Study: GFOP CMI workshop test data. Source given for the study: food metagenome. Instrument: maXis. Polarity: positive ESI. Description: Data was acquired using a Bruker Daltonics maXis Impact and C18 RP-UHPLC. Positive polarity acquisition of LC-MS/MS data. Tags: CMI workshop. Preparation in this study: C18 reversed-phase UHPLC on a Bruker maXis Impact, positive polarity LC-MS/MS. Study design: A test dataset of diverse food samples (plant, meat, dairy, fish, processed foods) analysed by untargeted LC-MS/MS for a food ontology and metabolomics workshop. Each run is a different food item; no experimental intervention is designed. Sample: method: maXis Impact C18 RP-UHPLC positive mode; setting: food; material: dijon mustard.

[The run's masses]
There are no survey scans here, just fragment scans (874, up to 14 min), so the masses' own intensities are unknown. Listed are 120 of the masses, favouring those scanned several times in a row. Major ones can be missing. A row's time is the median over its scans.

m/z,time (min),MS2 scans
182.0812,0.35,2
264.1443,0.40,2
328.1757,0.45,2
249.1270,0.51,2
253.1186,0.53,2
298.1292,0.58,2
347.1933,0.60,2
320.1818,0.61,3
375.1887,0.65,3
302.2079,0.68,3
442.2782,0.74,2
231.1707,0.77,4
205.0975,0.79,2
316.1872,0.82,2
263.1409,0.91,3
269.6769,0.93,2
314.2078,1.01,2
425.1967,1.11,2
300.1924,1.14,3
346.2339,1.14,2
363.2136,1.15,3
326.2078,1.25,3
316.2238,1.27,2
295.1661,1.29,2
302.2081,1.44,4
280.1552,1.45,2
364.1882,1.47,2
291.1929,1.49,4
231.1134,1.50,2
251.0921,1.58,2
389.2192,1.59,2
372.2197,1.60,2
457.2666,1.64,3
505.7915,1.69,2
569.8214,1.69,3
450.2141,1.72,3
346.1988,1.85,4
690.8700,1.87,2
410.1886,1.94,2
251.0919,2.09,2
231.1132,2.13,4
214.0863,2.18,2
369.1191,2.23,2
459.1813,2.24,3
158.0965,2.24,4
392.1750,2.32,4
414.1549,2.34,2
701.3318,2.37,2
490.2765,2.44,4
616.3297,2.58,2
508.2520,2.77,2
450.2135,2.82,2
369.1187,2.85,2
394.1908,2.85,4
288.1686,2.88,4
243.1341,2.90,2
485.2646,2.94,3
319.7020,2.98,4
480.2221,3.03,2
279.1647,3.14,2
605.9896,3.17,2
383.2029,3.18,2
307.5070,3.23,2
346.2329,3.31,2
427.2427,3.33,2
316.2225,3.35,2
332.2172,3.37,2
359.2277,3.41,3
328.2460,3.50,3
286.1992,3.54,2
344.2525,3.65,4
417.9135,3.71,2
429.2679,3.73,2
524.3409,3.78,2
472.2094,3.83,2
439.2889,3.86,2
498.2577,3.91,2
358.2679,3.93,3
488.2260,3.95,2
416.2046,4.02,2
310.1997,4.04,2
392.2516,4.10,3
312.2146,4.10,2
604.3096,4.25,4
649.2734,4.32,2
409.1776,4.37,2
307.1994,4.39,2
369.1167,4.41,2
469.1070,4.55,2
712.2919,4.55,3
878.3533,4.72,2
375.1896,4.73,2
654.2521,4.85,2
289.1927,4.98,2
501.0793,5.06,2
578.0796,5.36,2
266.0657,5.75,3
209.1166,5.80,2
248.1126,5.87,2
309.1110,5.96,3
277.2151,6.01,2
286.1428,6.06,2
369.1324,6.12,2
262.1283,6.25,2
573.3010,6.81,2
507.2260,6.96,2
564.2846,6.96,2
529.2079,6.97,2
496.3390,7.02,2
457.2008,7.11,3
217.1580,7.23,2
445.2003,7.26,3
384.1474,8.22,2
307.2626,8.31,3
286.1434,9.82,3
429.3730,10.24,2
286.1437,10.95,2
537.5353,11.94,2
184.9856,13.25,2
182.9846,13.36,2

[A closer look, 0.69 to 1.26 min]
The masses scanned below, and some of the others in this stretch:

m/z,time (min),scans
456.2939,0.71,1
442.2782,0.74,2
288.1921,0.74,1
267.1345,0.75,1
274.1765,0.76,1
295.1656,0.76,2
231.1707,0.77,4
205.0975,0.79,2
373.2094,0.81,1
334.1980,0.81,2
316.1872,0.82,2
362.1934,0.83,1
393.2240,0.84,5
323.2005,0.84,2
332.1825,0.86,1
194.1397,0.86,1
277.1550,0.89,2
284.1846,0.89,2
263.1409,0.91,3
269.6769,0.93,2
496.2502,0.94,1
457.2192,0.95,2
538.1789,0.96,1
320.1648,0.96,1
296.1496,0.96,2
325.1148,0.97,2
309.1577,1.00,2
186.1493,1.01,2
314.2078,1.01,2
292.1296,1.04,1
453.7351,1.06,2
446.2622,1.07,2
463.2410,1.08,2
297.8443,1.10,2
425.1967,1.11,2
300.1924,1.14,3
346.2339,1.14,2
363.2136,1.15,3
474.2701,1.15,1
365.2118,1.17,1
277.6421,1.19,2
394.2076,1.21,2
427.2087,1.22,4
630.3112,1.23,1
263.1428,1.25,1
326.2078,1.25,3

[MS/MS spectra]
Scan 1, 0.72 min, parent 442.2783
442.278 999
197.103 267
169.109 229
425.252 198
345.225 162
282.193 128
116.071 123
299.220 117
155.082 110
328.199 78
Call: Ion C19H36N7O5+, likely [M+H]+ of C19H35N7O5; structure open. Estimated probability 0.99. Class: Polypeptides.
Structure candidates for C19H35N7O5 [M+H]+, most likely first:
- CCC(C)C(NC(=O)CNC(=O)C(N)CCCNC(=N)N)C(=O)N1CCCC1C(=O)O (in silico) 6%
- CC(C)CC(NC(=O)CNC(=O)C(N)CCCNC(=N)N)C(=O)N1CCCC1C(=O)O (in silico) 4%
- something else 90%
Annotated peaks:
- 442.278 precursor
- 425.252 C19H33N6O5+
- 345.225 C14H29N6O4+
- 328.199 C14H26N5O4+
- 197.103 C8H13N4O2+
- 169.109 C7H13N4O+
- 155.082 C7H11N2O2+
- 116.071 C5H10NO2+

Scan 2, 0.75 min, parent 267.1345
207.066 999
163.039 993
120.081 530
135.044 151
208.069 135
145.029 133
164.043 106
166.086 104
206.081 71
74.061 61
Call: [M+H]+ of C13H18N2O4; a weak lead is H-Thr-Phe-OH, CC(O)C(N)C(=O)NC(Cc1ccccc1)C(=O)O or something close to it. Estimated probability 0.52. Class: Carboxylic acids and derivatives.
Annotated peaks:
- 207.066 C11H11O4+
- 206.081 C11H12NO3+
- 166.086 C9H12NO2+
- 163.039 C9H7O3+
- 145.029 C9H5O2+
- 135.044 C8H7O2+
- 120.081 C8H10N+
- 74.061 C3H8NO+

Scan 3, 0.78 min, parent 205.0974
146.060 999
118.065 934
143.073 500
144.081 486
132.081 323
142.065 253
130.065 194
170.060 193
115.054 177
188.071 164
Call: C11H12N2O2, seen as [M+H]+. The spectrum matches Tryptophan, NC(Cc1c[nH]c2ccccc12)C(=O)O (MSI level 2). Class: Organoheterocyclic compounds / Indoles and derivatives.
Annotated peaks:
- 188.071 C11H10NO2+
- 170.060 C11H8NO+
- 146.060 C9H8NO+
- 144.081 C10H10N+
- 142.065 C10H8N+
- 132.081 C9H10N+ (piece *Cc1c[nH]c2ccccc12)
- 130.065 C9H8N+ indolylmethyl (quinolinium)
- 118.065 C8H8N+ (piece *c1c[nH]c2ccccc12)
- 115.054 C9H7+

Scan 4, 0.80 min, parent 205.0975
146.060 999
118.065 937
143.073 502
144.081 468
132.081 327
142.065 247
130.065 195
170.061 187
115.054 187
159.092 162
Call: Putatively Tryptophan (C11H12N2O2, [M+H]+): c12ccccc1c(CC(N)C(=O)O)c[nH]2. Compound class: Organoheterocyclic compounds / Indoles and derivatives.
Annotated peaks:
- 170.061 C11H8NO+
- 159.092 C10H11N2+ tryptophan immonium
- 146.060 C9H8NO+
- 144.081 C10H10N+
- 142.065 C10H8N+
- 132.081 C9H10N+ (piece *Cc1c[nH]c2ccccc12)
- 130.065 C9H8N+ indolylmethyl (quinolinium)
- 118.065 C8H8N+ (piece *c1c[nH]c2ccccc12)
- 115.054 C9H7+

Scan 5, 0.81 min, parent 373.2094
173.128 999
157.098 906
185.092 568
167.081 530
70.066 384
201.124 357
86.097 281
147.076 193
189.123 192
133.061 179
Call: Best ion formula, uncertain: C16H29N4O6+. This ion alone may not settle the call. Estimated probability 0.78.
Annotated peaks:
- 201.124 C9H17N2O3+
- 189.123 C8H17N2O3+
- 185.092 C8H13N2O3+
- 173.128 C8H17N2O2+
- 167.081 C8H11N2O2+
- 157.098 C7H13N2O2+
- 147.076 C5H11N2O3+
- 133.061 C4H9N2O3+
- 86.097 C5H12N+
- 70.066 C4H8N+

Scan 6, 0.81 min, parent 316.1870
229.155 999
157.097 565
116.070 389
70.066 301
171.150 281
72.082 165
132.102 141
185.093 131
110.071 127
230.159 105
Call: Ion C14H26N3O5+, likely [M+H]+ of C14H25N3O5; structure open. Estimated probability 0.97.
Annotated peaks:
- 229.155 C11H21N2O3+
- 185.093 C8H13N2O3+
- 171.150 C9H19N2O+
- 157.097 C7H13N2O2+
- 132.102 C6H14NO2+
- 116.070 C5H10NO2+
- 110.071 C5H8N3+
- 72.082 C4H10N+
- 70.066 C4H8N+

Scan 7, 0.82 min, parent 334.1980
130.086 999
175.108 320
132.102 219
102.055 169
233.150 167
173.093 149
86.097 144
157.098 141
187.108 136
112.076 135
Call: Best ion formula, uncertain: C14H28N3O6+. This ion alone may not settle the call. Estimated probability 0.88.
Annotated peaks:
- 233.150 C10H21N2O4+
- 187.108 C8H15N2O3+
- 175.108 C7H15N2O3+
- 173.093 C7H13N2O3+
- 157.098 C7H13N2O2+
- 132.102 C6H14NO2+
- 130.086 C6H12NO2+
- 112.076 C6H10NO+
- 102.055 C4H8NO2+
- 86.097 C5H12N+

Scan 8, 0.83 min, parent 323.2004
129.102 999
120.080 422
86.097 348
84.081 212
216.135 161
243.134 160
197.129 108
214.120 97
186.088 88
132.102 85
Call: Small ions: 86.097 C5H12N+, 84.081 C5H10N+. Often a marker: 86.097 (leucine or isoleucine immonium), 84.081 (lysine or pipecolate immonium); isomers are possible. No formula scored well. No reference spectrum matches.

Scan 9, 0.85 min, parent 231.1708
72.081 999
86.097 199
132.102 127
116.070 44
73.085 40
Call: Ion C11H23N2O3+, likely [M+H]+ of C11H22N2O3; structure open. Estimated probability 0.97. Class: Carboxylic acids and derivatives.
Annotated peaks:
- 132.102 C6H14NO2+
- 116.070 C5H10NO2+
- 86.097 C5H12N+
- 72.081 C4H10N+

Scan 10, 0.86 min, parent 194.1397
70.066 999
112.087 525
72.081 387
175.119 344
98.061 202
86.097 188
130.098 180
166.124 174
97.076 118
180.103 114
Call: Small ions: 86.097 C5H12N+, 72.081 C4H10N+. Often a marker: 86.097 (leucine or isoleucine immonium); isomers are possible. Candidate ion formulas, none certain: C8H20NO4+, score 0.21. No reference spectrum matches.

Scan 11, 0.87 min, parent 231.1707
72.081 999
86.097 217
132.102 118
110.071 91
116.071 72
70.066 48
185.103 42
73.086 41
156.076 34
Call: Ion C11H23N2O3+, likely [M+H]+ of C11H22N2O3; structure open. Estimated probability 0.96. Class: Carboxylic acids and derivatives.
Annotated peaks:
- 132.102 C6H14NO2+
- 116.071 C5H10NO2+
- 86.097 C5H12N+
- 72.081 C4H10N+
- 70.066 C4H8N+

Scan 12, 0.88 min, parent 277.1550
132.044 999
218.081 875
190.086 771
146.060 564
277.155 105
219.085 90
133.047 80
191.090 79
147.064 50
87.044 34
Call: Best ion formula, uncertain: C15H21N2O3+. Estimated probability 0.81.
Structure candidates for C15H21N2O3 [M]+, most likely first:
- C[N+](C)(C)CCOC(=O)CC1C(=O)Nc2ccccc21 (in silico) 13%
- something else 87%
Annotated peaks:
- 277.155 precursor
- 218.081 C12H12NO3+
- 190.086 C11H12NO2+
- 146.060 C9H8NO+
- 132.044 C8H6NO+

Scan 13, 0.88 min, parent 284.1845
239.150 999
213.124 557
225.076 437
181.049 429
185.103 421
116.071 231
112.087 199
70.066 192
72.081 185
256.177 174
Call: Small ions: 116.071 C5H10NO2+, 72.081 C4H10N+, 70.066 C4H8N+. Often a marker: 70.066 (proline immonium); isomers are possible. No formula scored well. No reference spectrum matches.

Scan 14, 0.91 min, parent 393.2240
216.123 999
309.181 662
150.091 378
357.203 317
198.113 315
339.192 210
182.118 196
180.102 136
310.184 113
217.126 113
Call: Ion C17H33N2O8+, likely [M+H]+ of C17H32N2O8; structure open. Estimated probability 0.97. Class: Carboxylic acids and derivatives.
Annotated peaks:
- 357.203 C17H29N2O6+
- 339.192 C17H27N2O5+
- 309.181 C16H25N2O4+
- 216.123 C10H18NO4+
- 198.113 C10H16NO3+
- 182.118 C10H16NO2+
- 180.102 C10H14NO2+
- 150.091 C9H12NO+

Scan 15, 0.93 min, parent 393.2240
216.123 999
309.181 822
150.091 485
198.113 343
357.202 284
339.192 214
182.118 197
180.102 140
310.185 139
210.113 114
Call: Ion C17H33N2O8+, likely [M+H]+ of C17H32N2O8; structure open. Estimated probability 0.97. Class: Carboxylic acids and derivatives.
Annotated peaks:
- 357.202 C17H29N2O6+
- 339.192 C17H27N2O5+
- 309.181 C16H25N2O4+
- 216.123 C10H18NO4+
- 210.113 C11H16NO3+
- 198.113 C10H16NO3+
- 182.118 C10H16NO2+
- 180.102 C10H14NO2+
- 150.091 C9H12NO+

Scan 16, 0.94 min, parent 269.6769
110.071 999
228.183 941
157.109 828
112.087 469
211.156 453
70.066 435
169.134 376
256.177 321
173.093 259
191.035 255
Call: No formula scored well. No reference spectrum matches.

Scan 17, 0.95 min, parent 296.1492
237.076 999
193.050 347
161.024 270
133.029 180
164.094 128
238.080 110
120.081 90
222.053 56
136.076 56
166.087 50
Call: Tentatively COc1cc(C=CC(=O)OCC[N+](C)(C)C)cc(O)c1O (C15H22NO5, [M]+). Estimated probability 0.67. Class: Cinnamic acids and derivatives.
Structure candidates for C15H22NO5 [M]+, most likely first:
- COc1cc(C=CC(=O)OCC[N+](C)(C)C)cc(O)c1O 67%
- something else 33%
Annotated peaks:
- 237.076 C12H13O5+
- 193.050 C10H9O4+
- 166.087 C9H12NO2+
- 161.024 C9H5O3+
- 136.076 C8H10NO+
- 133.029 C8H5O2+
- 120.081 C8H10N+

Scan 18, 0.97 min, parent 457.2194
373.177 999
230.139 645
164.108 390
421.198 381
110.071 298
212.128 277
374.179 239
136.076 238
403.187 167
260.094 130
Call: Ion C21H33N2O9+, likely [M+H]+ of C21H32N2O9; structure open. Estimated probability 0.95. Class: Carboxylic acids and derivatives.
Annotated peaks:
- 421.198 C21H29N2O7+
- 403.187 C21H27N2O6+
- 373.177 C20H25N2O5+
- 230.139 C11H20NO4+
- 212.128 C11H18NO3+
- 164.108 C10H14NO+
- 136.076 C8H10NO+

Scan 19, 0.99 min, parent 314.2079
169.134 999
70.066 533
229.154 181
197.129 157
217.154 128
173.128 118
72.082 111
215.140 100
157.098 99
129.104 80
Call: [M+H]+ of C15H27N3O4; a weak lead is Pro-Val-Val, CC(C)C(NC(=O)C(NC(=O)C1CCCN1)C(C)C)C(=O)O or something close to it. Estimated probability 0.57.
Annotated peaks:
- 229.154 C11H21N2O3+
- 217.154 C10H21N2O3+
- 215.140 C10H19N2O3+
- 197.129 C10H17N2O2+
- 173.128 C8H17N2O2+
- 169.134 C9H17N2O+
- 157.098 C7H13N2O2+
- 129.104 C6H13N2O+
- 72.082 C4H10N+
- 70.066 C4H8N+

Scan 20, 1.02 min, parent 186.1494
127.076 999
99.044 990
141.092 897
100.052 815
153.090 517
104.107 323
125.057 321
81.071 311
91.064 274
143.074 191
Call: Composition C10H20NO2+; not identified further. Estimated probability 0.93.
Annotated peaks:
- 141.092 C8H13O2+
- 127.076 C7H11O2+
- 99.044 C5H7O2+
- 81.071 C6H9+

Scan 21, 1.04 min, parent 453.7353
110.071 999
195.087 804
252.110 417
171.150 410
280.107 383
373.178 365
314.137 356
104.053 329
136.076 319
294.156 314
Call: No formula scored well. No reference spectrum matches.

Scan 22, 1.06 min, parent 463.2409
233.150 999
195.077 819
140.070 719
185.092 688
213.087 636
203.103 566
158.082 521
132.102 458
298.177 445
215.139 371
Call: No formula scored well. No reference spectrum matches.

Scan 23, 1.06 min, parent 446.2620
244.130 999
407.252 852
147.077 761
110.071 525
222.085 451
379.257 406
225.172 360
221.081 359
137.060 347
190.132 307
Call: No formula scored well. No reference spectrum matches.

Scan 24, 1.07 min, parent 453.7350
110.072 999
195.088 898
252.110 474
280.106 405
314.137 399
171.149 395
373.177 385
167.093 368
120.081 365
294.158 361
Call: No formula scored well. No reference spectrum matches.

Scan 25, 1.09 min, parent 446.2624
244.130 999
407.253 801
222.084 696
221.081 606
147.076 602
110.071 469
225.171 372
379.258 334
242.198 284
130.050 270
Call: Candidate ion formulas, none certain: C24H36N3O5+, score 0.09. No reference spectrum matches.

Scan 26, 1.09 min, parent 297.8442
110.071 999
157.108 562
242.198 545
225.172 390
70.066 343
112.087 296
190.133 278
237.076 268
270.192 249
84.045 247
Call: Small ions: 70.066 C4H8N+. Often a marker: 70.066 (proline immonium); isomers are possible. No formula scored well. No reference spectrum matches.

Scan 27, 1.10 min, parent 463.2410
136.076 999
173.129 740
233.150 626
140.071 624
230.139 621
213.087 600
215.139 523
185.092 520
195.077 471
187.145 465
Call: No formula scored well. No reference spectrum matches.

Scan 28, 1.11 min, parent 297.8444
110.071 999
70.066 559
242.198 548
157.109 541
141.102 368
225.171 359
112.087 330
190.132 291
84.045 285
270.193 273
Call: Small ions: 84.045 C4H6NO+, 70.066 C4H8N+. Often a marker: 84.045 (glutamate or glutamine fragment), 70.066 (proline immonium); isomers are possible. No formula scored well. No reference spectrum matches.

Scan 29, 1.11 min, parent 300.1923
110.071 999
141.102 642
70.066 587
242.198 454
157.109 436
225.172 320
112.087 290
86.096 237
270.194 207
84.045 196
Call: Ion C14H26N3O4+, likely [M+H]+ of C14H25N3O4; structure open. Estimated probability 0.91. Class: Carboxylic acids and derivatives. A better scan would help confirm this.
Structure candidates for C14H25N3O4 [M+H]+, most likely first:
- Ala-Ile-Pro, CCC(C)C(NC(=O)C(C)N)C(=O)N1CCCC1C(=O)O 45%
- Ala-Leu-Pro, CC(C)CC(NC(=O)C(C)N)C(=O)N1CCCC1C(=O)O 4%
- Leu-Ala-Pro, CC(C)CC(N)C(=O)NC(C)C(=O)N1CCCC1C(=O)O 3%
- something else 48%
Annotated peaks:
- 141.102 C7H13N2O+
- 112.087 C5H10N3+
- 110.071 C5H8N3+
- 86.096 C5H12N+
- 84.045 C4H6NO+
- 70.066 C4H8N+

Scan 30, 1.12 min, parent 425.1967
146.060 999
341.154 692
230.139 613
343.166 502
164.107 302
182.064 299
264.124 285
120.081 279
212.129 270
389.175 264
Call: Probably not a sample metabolite as such: calcium adduct ion, CaC16H37N2O6S+. Estimated probability 0.52.

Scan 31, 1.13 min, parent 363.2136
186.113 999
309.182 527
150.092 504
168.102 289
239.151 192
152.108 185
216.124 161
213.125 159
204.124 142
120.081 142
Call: Ion C16H31N2O7+, likely [M+H]+ of C16H30N2O7; structure open. Estimated probability 0.85.
Annotated peaks:
- 309.182 C16H25N2O4+
- 216.124 C10H18NO4+
- 204.124 C9H18NO4+
- 186.113 C9H16NO3+
- 168.102 C9H14NO2+
- 152.108 C9H14NO+
- 150.092 C9H12NO+
- 120.081 C8H10N+

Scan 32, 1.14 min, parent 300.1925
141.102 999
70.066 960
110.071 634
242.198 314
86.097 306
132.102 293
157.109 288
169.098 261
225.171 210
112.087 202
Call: Ion C14H26N3O4+, likely [M+H]+ of C14H25N3O4; structure open. Estimated probability 0.88. Class: Carboxylic acids and derivatives. A better scan would help confirm this.
Structure candidates for C14H25N3O4 [M+H]+, most likely first:
- Ala-Ile-Pro, CCC(C)C(NC(=O)C(C)N)C(=O)N1CCCC1C(=O)O 41%
- Ala-Leu-Pro, CC(C)CC(NC(=O)C(C)N)C(=O)N1CCCC1C(=O)O 3%
- Leu-Ala-Pro, CC(C)CC(N)C(=O)NC(C)C(=O)N1CCCC1C(=O)O 3%
- something else 53%
Annotated peaks:
- 169.098 C8H13N2O2+
- 141.102 C7H13N2O+
- 132.102 C6H14NO2+
- 112.087 C5H10N3+
- 110.071 C5H8N3+
- 86.097 C5H12N+
- 70.066 C4H8N+

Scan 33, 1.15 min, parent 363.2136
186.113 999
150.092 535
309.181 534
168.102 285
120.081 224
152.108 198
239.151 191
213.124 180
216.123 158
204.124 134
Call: Ion C16H31N2O7+, likely [M+H]+ of C16H30N2O7; structure open. Estimated probability 0.84.
Annotated peaks:
- 309.181 C16H25N2O4+
- 216.123 C10H18NO4+
- 213.124 C10H17N2O3+
- 204.124 C9H18NO4+
- 186.113 C9H16NO3+
- 168.102 C9H14NO2+
- 152.108 C9H14NO+
- 150.092 C9H12NO+
- 120.081 C8H10N+

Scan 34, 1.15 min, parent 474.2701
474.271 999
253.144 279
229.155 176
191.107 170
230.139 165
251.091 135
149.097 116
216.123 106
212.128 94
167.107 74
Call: No formula scored well. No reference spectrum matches.

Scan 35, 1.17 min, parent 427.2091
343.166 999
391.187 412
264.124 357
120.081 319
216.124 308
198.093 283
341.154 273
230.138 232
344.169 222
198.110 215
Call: Ion C20H31N2O8+, likely [M+H]+ of C20H30N2O8; structure open. Estimated probability 0.90. Class: Carboxylic acids and derivatives.
Structure candidates for C20H30N2O8 [M+H]+, most likely first:
- CC(C)C(NC(=O)C(Cc1ccccc1)NCC(=O)C(O)C(O)C(O)CO)C(=O)O (in silico) 13%
- something else 87%
Annotated peaks:
- 391.187 C20H27N2O6+
- 343.166 C19H23N2O4+
- 264.124 C14H18NO4+
- 230.138 C11H20NO4+
- 216.124 C10H18NO4+
- 198.110 C10H16NO3+
- 120.081 C8H10N+

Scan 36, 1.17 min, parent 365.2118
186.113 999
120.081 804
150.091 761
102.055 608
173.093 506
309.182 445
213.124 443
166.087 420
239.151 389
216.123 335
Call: Small ions: 102.055 C4H8NO2+. No formula scored well. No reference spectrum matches.

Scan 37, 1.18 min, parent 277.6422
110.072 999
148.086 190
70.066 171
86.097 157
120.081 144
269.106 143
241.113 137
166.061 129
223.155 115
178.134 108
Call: Small ions: 70.066 C4H8N+. Often a marker: 70.066 (proline immonium); isomers are possible. No formula scored well. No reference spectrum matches.

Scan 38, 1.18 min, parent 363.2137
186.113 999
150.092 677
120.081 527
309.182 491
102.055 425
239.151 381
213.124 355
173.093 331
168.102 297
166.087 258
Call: Ion C16H31N2O7+, likely [M+H]+ of C16H30N2O7; structure open. A better scan would help confirm this. Estimated probability 0.80.
Annotated peaks:
- 309.182 C16H25N2O4+
- 213.124 C10H17N2O3+
- 186.113 C9H16NO3+
- 173.093 C7H13N2O3+
- 168.102 C9H14NO2+
- 166.087 C9H12NO2+
- 150.092 C9H12NO+
- 120.081 C8H10N+
- 102.055 C4H8NO2+

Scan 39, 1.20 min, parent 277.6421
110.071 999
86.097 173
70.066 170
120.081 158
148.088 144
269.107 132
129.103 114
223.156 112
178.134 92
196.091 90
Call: Small ions: 70.066 C4H8N+. Often a marker: 70.066 (proline immonium); isomers are possible. No formula scored well. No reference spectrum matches.

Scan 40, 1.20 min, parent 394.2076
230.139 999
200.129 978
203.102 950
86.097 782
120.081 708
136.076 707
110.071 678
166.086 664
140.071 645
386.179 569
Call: Small ions: 86.097 C5H12N+. Often a marker: 86.097 (leucine or isoleucine immonium); isomers are possible. No formula scored well. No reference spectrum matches.

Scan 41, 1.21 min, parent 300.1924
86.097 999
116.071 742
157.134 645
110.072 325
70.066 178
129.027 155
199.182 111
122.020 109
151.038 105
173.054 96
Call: Ion C14H26N3O4+, likely [M+H]+ of C14H25N3O4; structure open. Estimated probability 0.92. Class: Carboxylic acids and derivatives.
Structure candidates for C14H25N3O4 [M+H]+, most likely first:
- Ala-Ile-Pro, CCC(C)C(NC(=O)C(C)N)C(=O)N1CCCC1C(=O)O 50%
- Ala-Leu-Pro, CC(C)CC(NC(=O)C(C)N)C(=O)N1CCCC1C(=O)O 4%
- Leu-Ala-Pro, CC(C)CC(N)C(=O)NC(C)C(=O)N1CCCC1C(=O)O 3%
- something else 43%
Annotated peaks:
- 199.182 C11H23N2O+
- 173.054 C6H9N2O4+
- 157.134 C8H17N2O+
- 151.038 C8H7O3+
- 116.071 C5H10NO2+
- 110.072 C5H8N3+
- 86.097 C5H12N+
- 70.066 C4H8N+

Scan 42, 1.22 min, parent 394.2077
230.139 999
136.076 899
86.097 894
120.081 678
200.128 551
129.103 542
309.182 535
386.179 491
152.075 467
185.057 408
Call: Small ions: 86.097 C5H12N+. Often a marker: 86.097 (leucine or isoleucine immonium); isomers are possible. No formula scored well. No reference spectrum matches.

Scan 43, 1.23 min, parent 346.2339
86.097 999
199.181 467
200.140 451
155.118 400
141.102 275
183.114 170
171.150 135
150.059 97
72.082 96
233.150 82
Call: Ion C16H32N3O5+, likely [M+H]+ of C16H31N3O5; structure open. A better scan would help confirm this. Estimated probability 0.89.
Annotated peaks:
- 233.150 C10H21N2O4+
- 200.140 C9H18N3O2+
- 199.181 C11H23N2O+
- 171.150 C9H19N2O+
- 155.118 C8H15N2O+
- 141.102 C7H13N2O+
- 86.097 C5H12N+
- 72.082 C4H10N+

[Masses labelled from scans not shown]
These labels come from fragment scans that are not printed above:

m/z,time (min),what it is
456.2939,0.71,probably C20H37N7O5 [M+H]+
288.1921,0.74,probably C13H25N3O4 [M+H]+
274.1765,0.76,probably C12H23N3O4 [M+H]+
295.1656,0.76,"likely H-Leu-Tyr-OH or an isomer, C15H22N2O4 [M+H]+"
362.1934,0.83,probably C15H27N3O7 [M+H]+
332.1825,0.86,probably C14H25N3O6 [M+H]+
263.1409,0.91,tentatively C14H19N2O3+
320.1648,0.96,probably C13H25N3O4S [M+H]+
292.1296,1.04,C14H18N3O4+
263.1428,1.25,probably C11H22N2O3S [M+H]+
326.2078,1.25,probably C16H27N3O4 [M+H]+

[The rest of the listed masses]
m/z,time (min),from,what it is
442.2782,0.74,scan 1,probably C19H35N7O5 [M+H]+
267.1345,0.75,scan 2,"tentatively H-Thr-Phe-OH or an isomer, C13H18N2O4 [M+H]+"
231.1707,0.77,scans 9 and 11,probably C11H22N2O3 [M+H]+
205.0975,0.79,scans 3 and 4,"putatively Tryptophan, C11H12N2O2 [M+H]+"
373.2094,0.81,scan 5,tentatively C16H29N4O6+
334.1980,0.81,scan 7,tentatively C14H28N3O6+
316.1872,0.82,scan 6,probably C14H25N3O5 [M+H]+
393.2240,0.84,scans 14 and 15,probably C17H32N2O8 [M+H]+
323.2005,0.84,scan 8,no label
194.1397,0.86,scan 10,no label
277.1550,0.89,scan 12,tentatively C15H21N2O3+
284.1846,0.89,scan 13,no label
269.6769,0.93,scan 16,no label
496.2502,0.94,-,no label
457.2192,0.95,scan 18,probably C21H32N2O9 [M+H]+
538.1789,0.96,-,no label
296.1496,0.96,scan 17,"tentatively COc1cc(C=CC(=O)OCC[N+](C)(C)C)cc(O)c1O, C15H22NO5 [M]+"
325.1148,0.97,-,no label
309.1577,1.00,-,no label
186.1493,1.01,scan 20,C10H20NO2+
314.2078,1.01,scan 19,"tentatively Pro-Val-Val or an isomer, C15H27N3O4 [M+H]+"
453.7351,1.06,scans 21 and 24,no label
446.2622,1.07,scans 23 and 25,no label
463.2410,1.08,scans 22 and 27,no label
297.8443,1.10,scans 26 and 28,no label
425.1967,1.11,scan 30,probably a calcium adduct ion
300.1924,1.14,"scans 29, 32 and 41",probably C14H25N3O4 [M+H]+
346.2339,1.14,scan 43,probably C16H31N3O5 [M+H]+
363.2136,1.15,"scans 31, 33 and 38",probably C16H30N2O7 [M+H]+
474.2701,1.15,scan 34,no label
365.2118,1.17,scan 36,no label
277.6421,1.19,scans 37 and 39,no label
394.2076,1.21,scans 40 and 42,no label
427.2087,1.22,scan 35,probably C20H30N2O8 [M+H]+
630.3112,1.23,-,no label